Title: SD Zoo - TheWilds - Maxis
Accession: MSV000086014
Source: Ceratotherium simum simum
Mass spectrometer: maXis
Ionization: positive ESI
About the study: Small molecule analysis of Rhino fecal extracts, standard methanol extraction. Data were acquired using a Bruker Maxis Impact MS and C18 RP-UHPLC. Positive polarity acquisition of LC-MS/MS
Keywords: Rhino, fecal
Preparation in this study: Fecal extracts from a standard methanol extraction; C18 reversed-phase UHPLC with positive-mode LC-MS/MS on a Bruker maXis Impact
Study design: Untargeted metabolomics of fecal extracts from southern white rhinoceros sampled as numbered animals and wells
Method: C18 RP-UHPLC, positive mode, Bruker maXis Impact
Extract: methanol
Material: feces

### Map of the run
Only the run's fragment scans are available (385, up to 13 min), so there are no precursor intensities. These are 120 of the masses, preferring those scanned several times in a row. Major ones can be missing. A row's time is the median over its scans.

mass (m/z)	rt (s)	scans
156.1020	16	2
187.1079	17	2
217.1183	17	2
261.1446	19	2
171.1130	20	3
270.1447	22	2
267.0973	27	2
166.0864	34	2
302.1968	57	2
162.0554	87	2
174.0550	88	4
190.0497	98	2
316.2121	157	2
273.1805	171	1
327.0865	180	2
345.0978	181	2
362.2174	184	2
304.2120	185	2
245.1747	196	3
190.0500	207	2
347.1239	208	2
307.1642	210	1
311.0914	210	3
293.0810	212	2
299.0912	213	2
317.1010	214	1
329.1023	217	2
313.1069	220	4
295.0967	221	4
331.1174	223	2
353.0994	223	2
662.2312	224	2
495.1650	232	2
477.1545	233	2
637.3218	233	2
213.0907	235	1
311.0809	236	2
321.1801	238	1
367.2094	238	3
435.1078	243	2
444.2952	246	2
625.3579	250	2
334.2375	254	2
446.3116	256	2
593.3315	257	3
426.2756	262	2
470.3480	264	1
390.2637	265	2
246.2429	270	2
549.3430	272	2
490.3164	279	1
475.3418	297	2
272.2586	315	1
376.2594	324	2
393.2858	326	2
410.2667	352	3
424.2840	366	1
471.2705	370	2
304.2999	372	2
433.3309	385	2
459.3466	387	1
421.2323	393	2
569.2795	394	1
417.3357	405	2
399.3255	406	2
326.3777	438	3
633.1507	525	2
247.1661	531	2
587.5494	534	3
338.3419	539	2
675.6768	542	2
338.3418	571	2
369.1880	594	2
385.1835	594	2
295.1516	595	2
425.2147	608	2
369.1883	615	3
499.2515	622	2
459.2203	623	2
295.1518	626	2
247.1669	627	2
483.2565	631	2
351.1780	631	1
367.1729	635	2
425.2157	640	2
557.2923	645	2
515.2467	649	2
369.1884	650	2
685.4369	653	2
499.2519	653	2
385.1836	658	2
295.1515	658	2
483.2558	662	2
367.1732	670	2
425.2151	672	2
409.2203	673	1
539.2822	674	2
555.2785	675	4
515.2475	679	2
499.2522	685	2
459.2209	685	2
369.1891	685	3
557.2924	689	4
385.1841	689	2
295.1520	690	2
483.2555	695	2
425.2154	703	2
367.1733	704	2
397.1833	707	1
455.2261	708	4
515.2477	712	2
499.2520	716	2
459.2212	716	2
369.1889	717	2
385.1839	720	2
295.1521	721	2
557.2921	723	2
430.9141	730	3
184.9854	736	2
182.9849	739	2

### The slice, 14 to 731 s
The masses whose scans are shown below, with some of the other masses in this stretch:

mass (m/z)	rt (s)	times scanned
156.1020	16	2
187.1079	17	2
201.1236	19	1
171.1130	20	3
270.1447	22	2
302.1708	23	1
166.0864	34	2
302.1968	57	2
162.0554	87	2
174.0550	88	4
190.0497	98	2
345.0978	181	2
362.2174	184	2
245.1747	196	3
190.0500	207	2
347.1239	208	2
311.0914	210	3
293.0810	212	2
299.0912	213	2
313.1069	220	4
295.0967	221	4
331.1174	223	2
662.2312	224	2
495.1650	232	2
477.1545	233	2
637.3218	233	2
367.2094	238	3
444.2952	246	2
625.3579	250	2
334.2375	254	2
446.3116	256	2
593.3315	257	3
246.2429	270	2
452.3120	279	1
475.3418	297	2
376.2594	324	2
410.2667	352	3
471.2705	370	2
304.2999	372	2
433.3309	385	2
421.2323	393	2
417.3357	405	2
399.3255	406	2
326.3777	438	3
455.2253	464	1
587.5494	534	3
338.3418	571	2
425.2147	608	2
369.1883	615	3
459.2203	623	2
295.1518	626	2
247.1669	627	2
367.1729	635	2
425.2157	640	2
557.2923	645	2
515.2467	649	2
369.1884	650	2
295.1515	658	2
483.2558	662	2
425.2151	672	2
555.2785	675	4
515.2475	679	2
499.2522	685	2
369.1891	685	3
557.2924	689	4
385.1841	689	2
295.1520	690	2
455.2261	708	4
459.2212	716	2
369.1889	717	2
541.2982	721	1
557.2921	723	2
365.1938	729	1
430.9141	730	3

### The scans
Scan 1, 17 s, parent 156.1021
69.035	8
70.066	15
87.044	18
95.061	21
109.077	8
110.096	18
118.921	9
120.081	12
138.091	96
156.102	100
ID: Likely formula C8H13NO2 ([M+H]+, ion C8H14NO2+). Estimated probability 0.99.
Chance of each structure for C8H13NO2 [M+H]+:
- Laburninic acid, O=C(O)C1CCN2CCCC12, p=0.32
- none of these, p=0.68
Annotated peaks:
- 70.066: C4H8N+ loss of C4H6O2
- 87.044: C4H7O2+ loss of C4H7N
- 110.096: C7H12N+ loss of CH2O2
- 120.081: C8H10N+ loss of 2 H2O
- 138.091: C8H12NO+ loss of H2O
- 156.102: C8H14NO2+ (precursor)

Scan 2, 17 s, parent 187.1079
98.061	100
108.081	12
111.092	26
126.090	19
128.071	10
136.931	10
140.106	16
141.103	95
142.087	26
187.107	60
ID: Composition C8H15N2O3+; not identified further. Estimated probability 0.98.
Annotated peaks:
- 98.061: C5H8NO+ loss of C3H7NO2
- 108.081: C7H10N+ loss of CH5NO3
- 111.092: C6H11N2+ loss of C2H4O3
- 126.090: C7H12NO+ loss of CH3NO2
- 128.071: C6H10NO2+ loss of C2H5NO
- 141.103: C7H13N2O+ loss of CH2O2
- 142.087: C7H12NO2+ loss of CH3NO
- 187.107: C8H15N2O3+ (precursor)

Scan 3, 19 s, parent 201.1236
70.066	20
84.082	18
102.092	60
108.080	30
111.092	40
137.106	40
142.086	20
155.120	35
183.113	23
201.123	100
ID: Best ion formula, uncertain: C9H17N2O3+. Another ion of the same compound would help confirm this. Estimated probability 0.87.
Annotated peaks:
- 70.066: C4H8N+
- 102.092: C5H12NO+ loss of C4H5NO2
- 108.080: C7H10N+ loss of C2H7NO3
- 111.092: C6H11N2+ loss of C3H6O3
- 142.086: C7H12NO2+ loss of C2H5NO
- 183.113: C9H15N2O2+ loss of H2O
- 201.123: C9H17N2O3+ (precursor)

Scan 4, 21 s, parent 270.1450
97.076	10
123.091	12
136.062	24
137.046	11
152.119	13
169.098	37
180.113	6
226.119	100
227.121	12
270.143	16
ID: Best ion formula, uncertain: C12H20N3O4+. Estimated probability 0.76.
Annotated peaks:
- 97.076: C5H9N2+
- 123.091: C7H11N2+
- 152.119: C8H14N3+
- 169.098: C8H13N2O2+
- 180.113: C9H14N3O+ loss of C3H6O3
- 226.119: C10H16N3O3+ loss of C2H4O
- 270.143: C12H20N3O4+ (precursor)

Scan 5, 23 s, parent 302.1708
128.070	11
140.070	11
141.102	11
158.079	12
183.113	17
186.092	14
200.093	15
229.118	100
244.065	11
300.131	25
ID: Best ion formula, uncertain: C13H24N3O5+. Estimated probability 0.59.
Annotated peaks:
- 128.070: C6H10NO2+
- 140.070: C7H10NO2+
- 141.102: C7H13N2O+
- 183.113: C9H15N2O2+
- 186.092: C12H12NO+
- 200.093: C9H14NO4+
- 229.118: C10H17N2O4+ loss of C3H7NO

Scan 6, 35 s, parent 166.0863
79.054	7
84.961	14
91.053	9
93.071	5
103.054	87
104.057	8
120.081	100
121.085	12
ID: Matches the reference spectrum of Phenylalanine. Formula C9H11NO2, ion [M+H]+, structure NC(Cc1ccccc1)C(=O)O. Stereochemistry is not determined.
Annotated peaks:
- 79.054: C6H7+ from *c1ccccc1
- 91.053: C7H7+ benzyl/tropylium
- 103.054: C8H7+ loss of CH5NO2
- 120.081: C8H10N+ phenylalanine immonium

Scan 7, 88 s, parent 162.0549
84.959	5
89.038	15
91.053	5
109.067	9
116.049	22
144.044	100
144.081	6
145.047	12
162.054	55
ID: Likely formula C9H7NO2 ([M+H]+, ion C9H8NO2+). Estimated probability 0.99.
Chance of each structure for C9H7NO2 [M+H]+:
- 2,4-Quinolinediol, Oc1cc(O)c2ccccc2n1, p=0.22
- 2,8-Quinolinediol, O=c1ccc2cccc(O)c2[nH]1, p=0.06
- quinoline-2,6-diol, Oc1ccc2nc(O)ccc2c1, p=0.04
- 7-hydroxy-1H-quinolin-2-one, O=c1ccc2ccc(O)cc2[nH]1, p=0.04
- none of these, p=0.64
Annotated peaks:
- 89.038: C7H5+ loss of C2H3NO2
- 116.049: C8H6N+ loss of CH2O2
- 144.044: C9H6NO+ loss of H2O
- 162.054: C9H8NO2+ (precursor)

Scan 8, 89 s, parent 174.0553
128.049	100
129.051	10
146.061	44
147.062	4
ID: Composition C10H8NO2+; not identified further. Estimated probability 1.00. Class: Indoles and derivatives.
Annotated peaks:
- 128.049: C9H6N+ loss of CH2O2
- 146.061: C9H8NO+ loss of CO

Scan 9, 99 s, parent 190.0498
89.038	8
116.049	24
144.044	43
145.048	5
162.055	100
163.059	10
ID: [M+H]+ of Kynurenic acid (C10H7NO3); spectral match. c1ccc2[nH]c(C(=O)O)cc(=O)c2c1 Ambiguous: 1-oxo-1,2-dihydroisoquinoline-3-carboxylic acid (O=C(O)c1cc2ccccc2c(=O)[nH]1) fits too.
Annotated peaks:
- 89.038: C7H5+
- 116.049: C8H6N+ loss of C2H2O3
- 144.044: C9H6NO+ loss of CH2O2
- 162.055: C9H8NO2+ loss of CO

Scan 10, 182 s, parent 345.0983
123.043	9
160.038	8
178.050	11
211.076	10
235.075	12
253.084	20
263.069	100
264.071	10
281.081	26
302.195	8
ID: Likely formula C18H16O7 ([M+H]+, ion C18H17O7+). Estimated probability 0.96.
Annotated peaks:
- 211.076: C14H11O2+
- 235.075: C16H11O2+
- 263.069: C17H11O3+
- 281.081: C17H13O4+ loss of CH2O2 + H2O

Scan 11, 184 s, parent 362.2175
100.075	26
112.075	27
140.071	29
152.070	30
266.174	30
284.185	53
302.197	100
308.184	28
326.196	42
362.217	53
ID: Likely formula C17H31NO7 ([M+H]+, ion C17H32NO7+). Estimated probability 0.98.
Annotated peaks:
- 100.075: C5H10NO+
- 112.075: C6H10NO+
- 140.071: C7H10NO2+
- 152.070: C8H10NO2+
- 266.174: C15H24NO3+
- 284.185: C15H26NO4+ loss of C2H6O3
- 302.197: C15H28NO5+ loss of C2H4O2
- 326.196: C17H28NO5+ loss of 2 H2O
- 362.217: C17H32NO7+ (precursor)

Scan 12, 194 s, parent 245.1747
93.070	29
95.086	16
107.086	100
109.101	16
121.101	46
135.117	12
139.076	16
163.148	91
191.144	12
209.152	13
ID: Likely formula C13H24O4 ([M+H]+, ion C13H25O4+). Estimated probability 0.95.
Annotated peaks:
- 93.070: C7H9+
- 95.086: C7H11+
- 107.086: C8H11+
- 109.101: C8H13+
- 121.101: C9H13+
- 135.117: C10H15+
- 163.148: C12H19+
- 191.144: C13H19O+ loss of 3 H2O
- 209.152: C13H21O2+ loss of 2 H2O

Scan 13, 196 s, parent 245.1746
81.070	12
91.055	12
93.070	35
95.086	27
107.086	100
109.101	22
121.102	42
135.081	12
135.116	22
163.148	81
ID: Composition C13H25O4+; not identified further. Estimated probability 1.00.
Annotated peaks:
- 81.070: C6H9+
- 91.055: C7H7+
- 93.070: C7H9+
- 95.086: C7H11+
- 107.086: C8H11+
- 109.101: C8H13+
- 121.102: C9H13+
- 135.116: C10H15+
- 163.148: C12H19+

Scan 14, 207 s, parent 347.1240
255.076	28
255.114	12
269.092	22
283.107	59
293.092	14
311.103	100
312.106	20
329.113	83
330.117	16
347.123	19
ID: Likely formula C17H18N2O6 ([M+H]+, ion C17H19N2O6+). Estimated probability 0.95.
Annotated peaks:
- 255.076: C14H11N2O3+ loss of C3H8O3
- 269.092: C15H13N2O3+ loss of C2H6O3
- 283.107: C16H15N2O3+ loss of CH2O2 + H2O
- 293.092: C17H13N2O3+ loss of 3 H2O
- 311.103: C17H15N2O4+ loss of 2 H2O
- 329.113: C17H17N2O5+ loss of H2O
- 347.123: C17H19N2O6+ (precursor)

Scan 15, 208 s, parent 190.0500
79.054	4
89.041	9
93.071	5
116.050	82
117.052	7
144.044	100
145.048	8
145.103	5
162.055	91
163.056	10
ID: Neutral formula C10H7NO3 ([M+H]+); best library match Kynurenic acid, SMILES O=C(O)c1cc(=O)c2ccccc2[nH]1. A positional isomer or stereoisomer could give the same spectrum.
Annotated peaks:
- 116.050: C8H6N+ loss of C2H2O3
- 144.044: C9H6NO+ loss of CH2O2
- 162.055: C9H8NO2+ loss of CO

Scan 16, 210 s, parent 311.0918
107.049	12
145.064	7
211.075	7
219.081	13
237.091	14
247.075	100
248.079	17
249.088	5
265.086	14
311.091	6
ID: Composition C18H15O5+; not identified further. Estimated probability 1.00.
Annotated peaks:
- 107.049: C7H7O+
- 145.064: C10H9O+
- 211.075: C14H11O2+
- 219.081: C16H11O+ loss of C2H4O4
- 237.091: C16H13O2+ loss of C2H2O3
- 247.075: C17H11O2+ loss of CH2O2 + H2O
- 265.086: C17H13O3+ loss of CH2O2
- 311.091: C18H15O5+ (precursor)

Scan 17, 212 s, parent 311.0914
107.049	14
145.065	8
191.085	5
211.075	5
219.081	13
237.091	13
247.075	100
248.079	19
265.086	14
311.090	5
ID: Composition C18H15O5+; not identified further. Estimated probability 1.00.
Annotated peaks:
- 107.049: C7H7O+
- 145.065: C10H9O+
- 191.085: C15H11+
- 211.075: C14H11O2+
- 219.081: C16H11O+ loss of C2H4O4
- 237.091: C16H13O2+ loss of C2H2O3
- 247.075: C17H11O2+ loss of CH2O2 + H2O
- 265.086: C17H13O3+ loss of CH2O2
- 311.090: C18H15O5+ (precursor)

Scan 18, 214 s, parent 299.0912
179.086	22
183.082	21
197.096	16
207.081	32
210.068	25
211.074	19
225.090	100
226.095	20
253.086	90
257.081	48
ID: Composition C17H15O5+; not identified further. Estimated probability 1.00.
Annotated peaks:
- 179.086: C14H11+
- 183.082: C13H11O+
- 197.096: C14H13O+
- 207.081: C15H11O+ loss of C2H4O4
- 210.068: C14H10O2+•
- 211.074: C14H11O2+ loss of C3H4O3
- 225.090: C15H13O2+ loss of C2H2O3
- 253.086: C16H13O3+ loss of CH2O2
- 257.081: C15H13O4+ loss of C2H2O

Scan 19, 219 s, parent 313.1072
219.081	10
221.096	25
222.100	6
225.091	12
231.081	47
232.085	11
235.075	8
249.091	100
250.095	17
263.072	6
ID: Likely formula C18H16O5 ([M+H]+, ion C18H17O5+). Estimated probability 0.97.
Annotated peaks:
- 219.081: C16H11O+ loss of C2H6O4
- 221.096: C16H13O+ loss of C2H4O4
- 225.091: C15H13O2+ loss of C3H4O3
- 231.081: C17H11O+
- 235.075: C16H11O2+ loss of C2H6O3
- 249.091: C17H13O2+ loss of CH2O2 + H2O

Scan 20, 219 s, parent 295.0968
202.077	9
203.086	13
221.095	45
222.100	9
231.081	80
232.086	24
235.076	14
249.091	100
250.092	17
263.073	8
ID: Composition C18H15O4+; not identified further. Estimated probability 1.00.
Annotated peaks:
- 203.086: C16H11+ loss of C2H4O4
- 221.095: C16H13O+ loss of C2H2O3
- 231.081: C17H11O+ loss of CH2O2 + H2O
- 235.076: C16H11O2+ loss of C2H4O2
- 249.091: C17H13O2+ loss of CH2O2

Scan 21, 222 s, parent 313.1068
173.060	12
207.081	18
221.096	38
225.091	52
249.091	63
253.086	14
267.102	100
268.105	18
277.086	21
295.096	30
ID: Composition C18H17O5+; not identified further. Estimated probability 1.00.
Annotated peaks:
- 173.060: C11H9O2+
- 207.081: C15H11O+
- 221.096: C16H13O+ loss of C2H4O4
- 225.091: C15H13O2+ loss of C3H4O3
- 249.091: C17H13O2+ loss of CH2O2 + H2O
- 253.086: C16H13O3+ loss of C2H4O2
- 267.102: C17H15O3+ loss of CH2O2
- 277.086: C18H13O3+ loss of 2 H2O
- 295.096: C18H15O4+ loss of H2O

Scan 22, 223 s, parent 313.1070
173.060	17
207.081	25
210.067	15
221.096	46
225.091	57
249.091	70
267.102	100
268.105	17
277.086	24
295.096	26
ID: Composition C18H17O5+; not identified further. Estimated probability 1.00.
Annotated peaks:
- 173.060: C11H9O2+
- 207.081: C15H11O+
- 210.067: C14H10O2+•
- 221.096: C16H13O+ loss of C2H4O4
- 225.091: C15H13O2+ loss of C3H4O3
- 249.091: C17H13O2+ loss of CH2O2 + H2O
- 267.102: C17H15O3+ loss of CH2O2
- 277.086: C18H13O3+ loss of 2 H2O
- 295.096: C18H15O4+ loss of H2O

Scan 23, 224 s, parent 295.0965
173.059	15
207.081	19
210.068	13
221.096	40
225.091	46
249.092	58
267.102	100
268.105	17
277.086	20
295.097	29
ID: Composition C18H15O4+; not identified further. Estimated probability 1.00.
Annotated peaks:
- 173.059: C11H9O2+
- 207.081: C15H11O+ loss of C3H4O3
- 210.068: C14H10O2+•
- 221.096: C16H13O+ loss of C2H2O3
- 225.091: C15H13O2+ loss of C3H2O2
- 249.092: C17H13O2+ loss of CH2O2
- 267.102: C17H15O3+ loss of CO
- 277.086: C18H13O3+ loss of H2O
- 295.097: C18H15O4+ (precursor)

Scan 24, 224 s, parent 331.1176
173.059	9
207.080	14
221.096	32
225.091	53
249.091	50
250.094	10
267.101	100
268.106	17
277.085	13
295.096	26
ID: Likely formula C18H18O6 ([M+H]+, ion C18H19O6+). Estimated probability 1.00.
Annotated peaks:
- 173.059: C11H9O2+
- 207.080: C15H11O+
- 221.096: C16H13O+
- 225.091: C15H13O2+
- 249.091: C17H13O2+
- 267.101: C17H15O3+ loss of CH2O2 + H2O
- 277.085: C18H13O3+ loss of 3 H2O
- 295.096: C18H15O4+ loss of 2 H2O

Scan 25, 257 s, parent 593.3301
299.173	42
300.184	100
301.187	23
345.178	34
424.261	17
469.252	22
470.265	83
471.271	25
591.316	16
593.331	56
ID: Likely formula C33H44N4O6 ([M+H]+, ion C33H45N4O6+). Estimated probability 0.91.
Chance of each structure for C33H44N4O6 [M+H]+:
- Urobilinogen, CCC1=C(C)C(Cc2[nH]c(Cc3[nH]c(CC4NC(=O)C(C)=C4CC)c(C)c3CCC(=O)O)c(CCC(=O)O)c2C)NC1=O, p=0.49
- CCC=C(C)C(Cc1[nH]c(C=C2N=C(CC3NC(=O)C(C)=C3CC)C(C)=C2CCC(=O)O)c(CCC(=O)O)c1C)NC=O, p=0.04
- none of these, p=0.47
Annotated peaks:
- 299.173: C15H25NO5+•
- 300.184: C18H24N2O2+•
- 345.178: C14H25N4O6+
- 470.265: C26H36N3O5+
- 593.331: C33H45N4O6+ (precursor)

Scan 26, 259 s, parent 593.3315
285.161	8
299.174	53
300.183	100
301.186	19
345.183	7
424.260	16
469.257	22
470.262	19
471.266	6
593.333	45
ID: Likely formula C33H44N4O6 ([M+H]+, ion C33H45N4O6+). Estimated probability 0.97. Class: Tetrapyrroles and derivatives.
Chance of each structure for C33H44N4O6 [M+H]+:
- Urobilinogen, CCC1=C(C)C(Cc2[nH]c(Cc3[nH]c(CC4NC(=O)C(C)=C4CC)c(C)c3CCC(=O)O)c(CCC(=O)O)c2C)NC1=O, p=0.49
- CCC=C(C)C(Cc1[nH]c(C=C2N=C(CC3NC(=O)C(C)=C3CC)C(C)=C2CCC(=O)O)c(CCC(=O)O)c1C)NC=O, p=0.04
- none of these, p=0.47
Annotated peaks:
- 285.161: C17H21N2O2+
- 299.174: C18H23N2O2+
- 300.183: C18H24N2O2+•
- 424.260: C25H34N3O3+
- 469.257: C28H37O6+
- 593.333: C33H45N4O6+ (precursor)

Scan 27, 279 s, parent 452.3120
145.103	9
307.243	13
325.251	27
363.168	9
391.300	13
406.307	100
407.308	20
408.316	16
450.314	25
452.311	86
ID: Mass differences fit CH2O2 to 406.307.

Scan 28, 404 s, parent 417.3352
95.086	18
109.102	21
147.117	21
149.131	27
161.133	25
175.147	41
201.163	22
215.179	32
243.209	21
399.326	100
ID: Composition C27H45O3+; not identified further. Estimated probability 1.00.
Annotated peaks:
- 95.086: C7H11+
- 109.102: C8H13+
- 147.117: C11H15+
- 161.133: C12H17+
- 201.163: C15H21+
- 215.179: C16H23+
- 399.326: C27H43O2+ loss of H2O

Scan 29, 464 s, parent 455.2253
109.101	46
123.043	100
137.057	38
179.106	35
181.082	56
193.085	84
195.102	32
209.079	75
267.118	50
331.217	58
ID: Best ion formula, uncertain: C21H36NaO9+. The call may need more than this one scan. Estimated probability 0.54.
Annotated peaks:
- 109.101: C8H13+
- 179.106: C11H15O2+
- 193.085: C9H14NaO3+
- 195.102: C11H15O3+
- 209.079: C9H14NaO4+

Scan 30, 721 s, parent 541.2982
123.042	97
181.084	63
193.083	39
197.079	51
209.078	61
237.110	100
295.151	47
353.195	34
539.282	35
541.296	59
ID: Ranked ion formulas (unconfirmed): C26H46NaO10+, score 0.09.

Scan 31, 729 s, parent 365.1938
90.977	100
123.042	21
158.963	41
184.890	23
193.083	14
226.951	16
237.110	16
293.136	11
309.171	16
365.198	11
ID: Best ion formula, uncertain: C18H30NaO6+. The call may need more than this one scan. Some main peaks are unassigned, so the spectrum may be mixed.

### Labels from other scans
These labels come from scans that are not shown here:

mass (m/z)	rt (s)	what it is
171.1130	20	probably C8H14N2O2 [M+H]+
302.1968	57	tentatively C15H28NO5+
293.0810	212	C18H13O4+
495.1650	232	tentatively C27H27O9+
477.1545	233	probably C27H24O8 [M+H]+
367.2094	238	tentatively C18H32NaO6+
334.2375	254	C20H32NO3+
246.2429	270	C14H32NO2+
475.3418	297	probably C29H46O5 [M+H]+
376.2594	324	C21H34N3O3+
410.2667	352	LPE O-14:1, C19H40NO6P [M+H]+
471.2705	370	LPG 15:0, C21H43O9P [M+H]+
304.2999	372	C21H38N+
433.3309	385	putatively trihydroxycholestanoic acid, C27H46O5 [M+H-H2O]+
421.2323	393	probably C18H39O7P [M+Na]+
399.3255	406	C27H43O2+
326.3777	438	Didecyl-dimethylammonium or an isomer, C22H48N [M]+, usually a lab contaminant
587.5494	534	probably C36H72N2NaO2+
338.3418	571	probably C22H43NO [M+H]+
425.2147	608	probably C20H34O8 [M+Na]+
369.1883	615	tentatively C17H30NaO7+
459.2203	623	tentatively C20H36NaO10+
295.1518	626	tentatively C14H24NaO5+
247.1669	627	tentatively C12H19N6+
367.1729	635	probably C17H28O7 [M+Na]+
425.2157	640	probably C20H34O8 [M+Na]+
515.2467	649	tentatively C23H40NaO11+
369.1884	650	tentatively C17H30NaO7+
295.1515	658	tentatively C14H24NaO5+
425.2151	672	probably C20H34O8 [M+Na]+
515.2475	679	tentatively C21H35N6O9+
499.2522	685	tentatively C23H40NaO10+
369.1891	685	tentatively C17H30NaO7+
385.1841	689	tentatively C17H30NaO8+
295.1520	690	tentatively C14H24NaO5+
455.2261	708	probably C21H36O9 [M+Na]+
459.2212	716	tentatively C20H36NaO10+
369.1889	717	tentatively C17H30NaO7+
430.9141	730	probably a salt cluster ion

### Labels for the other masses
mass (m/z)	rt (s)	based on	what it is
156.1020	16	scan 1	probably C8H13NO2 [M+H]+
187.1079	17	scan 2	C8H15N2O3+
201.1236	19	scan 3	tentatively C9H17N2O3+
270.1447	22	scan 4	tentatively C12H20N3O4+
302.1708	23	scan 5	tentatively C13H24N3O5+
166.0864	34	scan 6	putatively Phenylalanine, C9H11NO2 [M+H]+
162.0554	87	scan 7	probably C9H7NO2 [M+H]+
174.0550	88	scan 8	C10H8NO2+
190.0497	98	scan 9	putatively Kynurenic acid or an isomer, C10H7NO3 [M+H]+
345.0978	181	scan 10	probably C18H16O7 [M+H]+
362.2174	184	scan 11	probably C17H31NO7 [M+H]+
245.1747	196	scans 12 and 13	probably C13H24O4 [M+H]+
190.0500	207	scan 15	putatively Kynurenic acid, C10H7NO3 [M+H]+
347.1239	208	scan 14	probably C17H18N2O6 [M+H]+
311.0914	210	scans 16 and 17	C18H15O5+
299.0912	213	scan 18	C17H15O5+
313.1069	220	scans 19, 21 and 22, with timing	probably [M+H-H2O]+ of the molecule that gives 331.1174 (C18H18O6)
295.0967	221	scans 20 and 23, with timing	probably [M+H-2H2O]+ of the molecule that gives 331.1174 (C18H18O6)
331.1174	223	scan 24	probably C18H18O6 [M+H]+
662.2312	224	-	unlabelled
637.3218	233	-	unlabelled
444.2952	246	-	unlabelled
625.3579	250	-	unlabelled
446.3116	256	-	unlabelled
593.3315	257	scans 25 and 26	probably C33H44N4O6 [M+H]+
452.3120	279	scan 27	unlabelled
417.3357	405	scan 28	C27H45O3+
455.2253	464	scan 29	tentatively C21H36NaO9+
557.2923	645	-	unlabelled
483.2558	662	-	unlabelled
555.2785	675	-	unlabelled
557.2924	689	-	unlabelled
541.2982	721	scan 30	unlabelled
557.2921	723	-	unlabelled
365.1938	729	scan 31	tentatively C18H30NaO6+ (the spectrum may be mixed)

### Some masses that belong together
- At 223 s, 3 masses probably come from one molecule, C18H18O6: 331.1174 [M+H]+, 313.1069 [M+H-H2O]+ and 295.0967 [M+H-2H2O]+.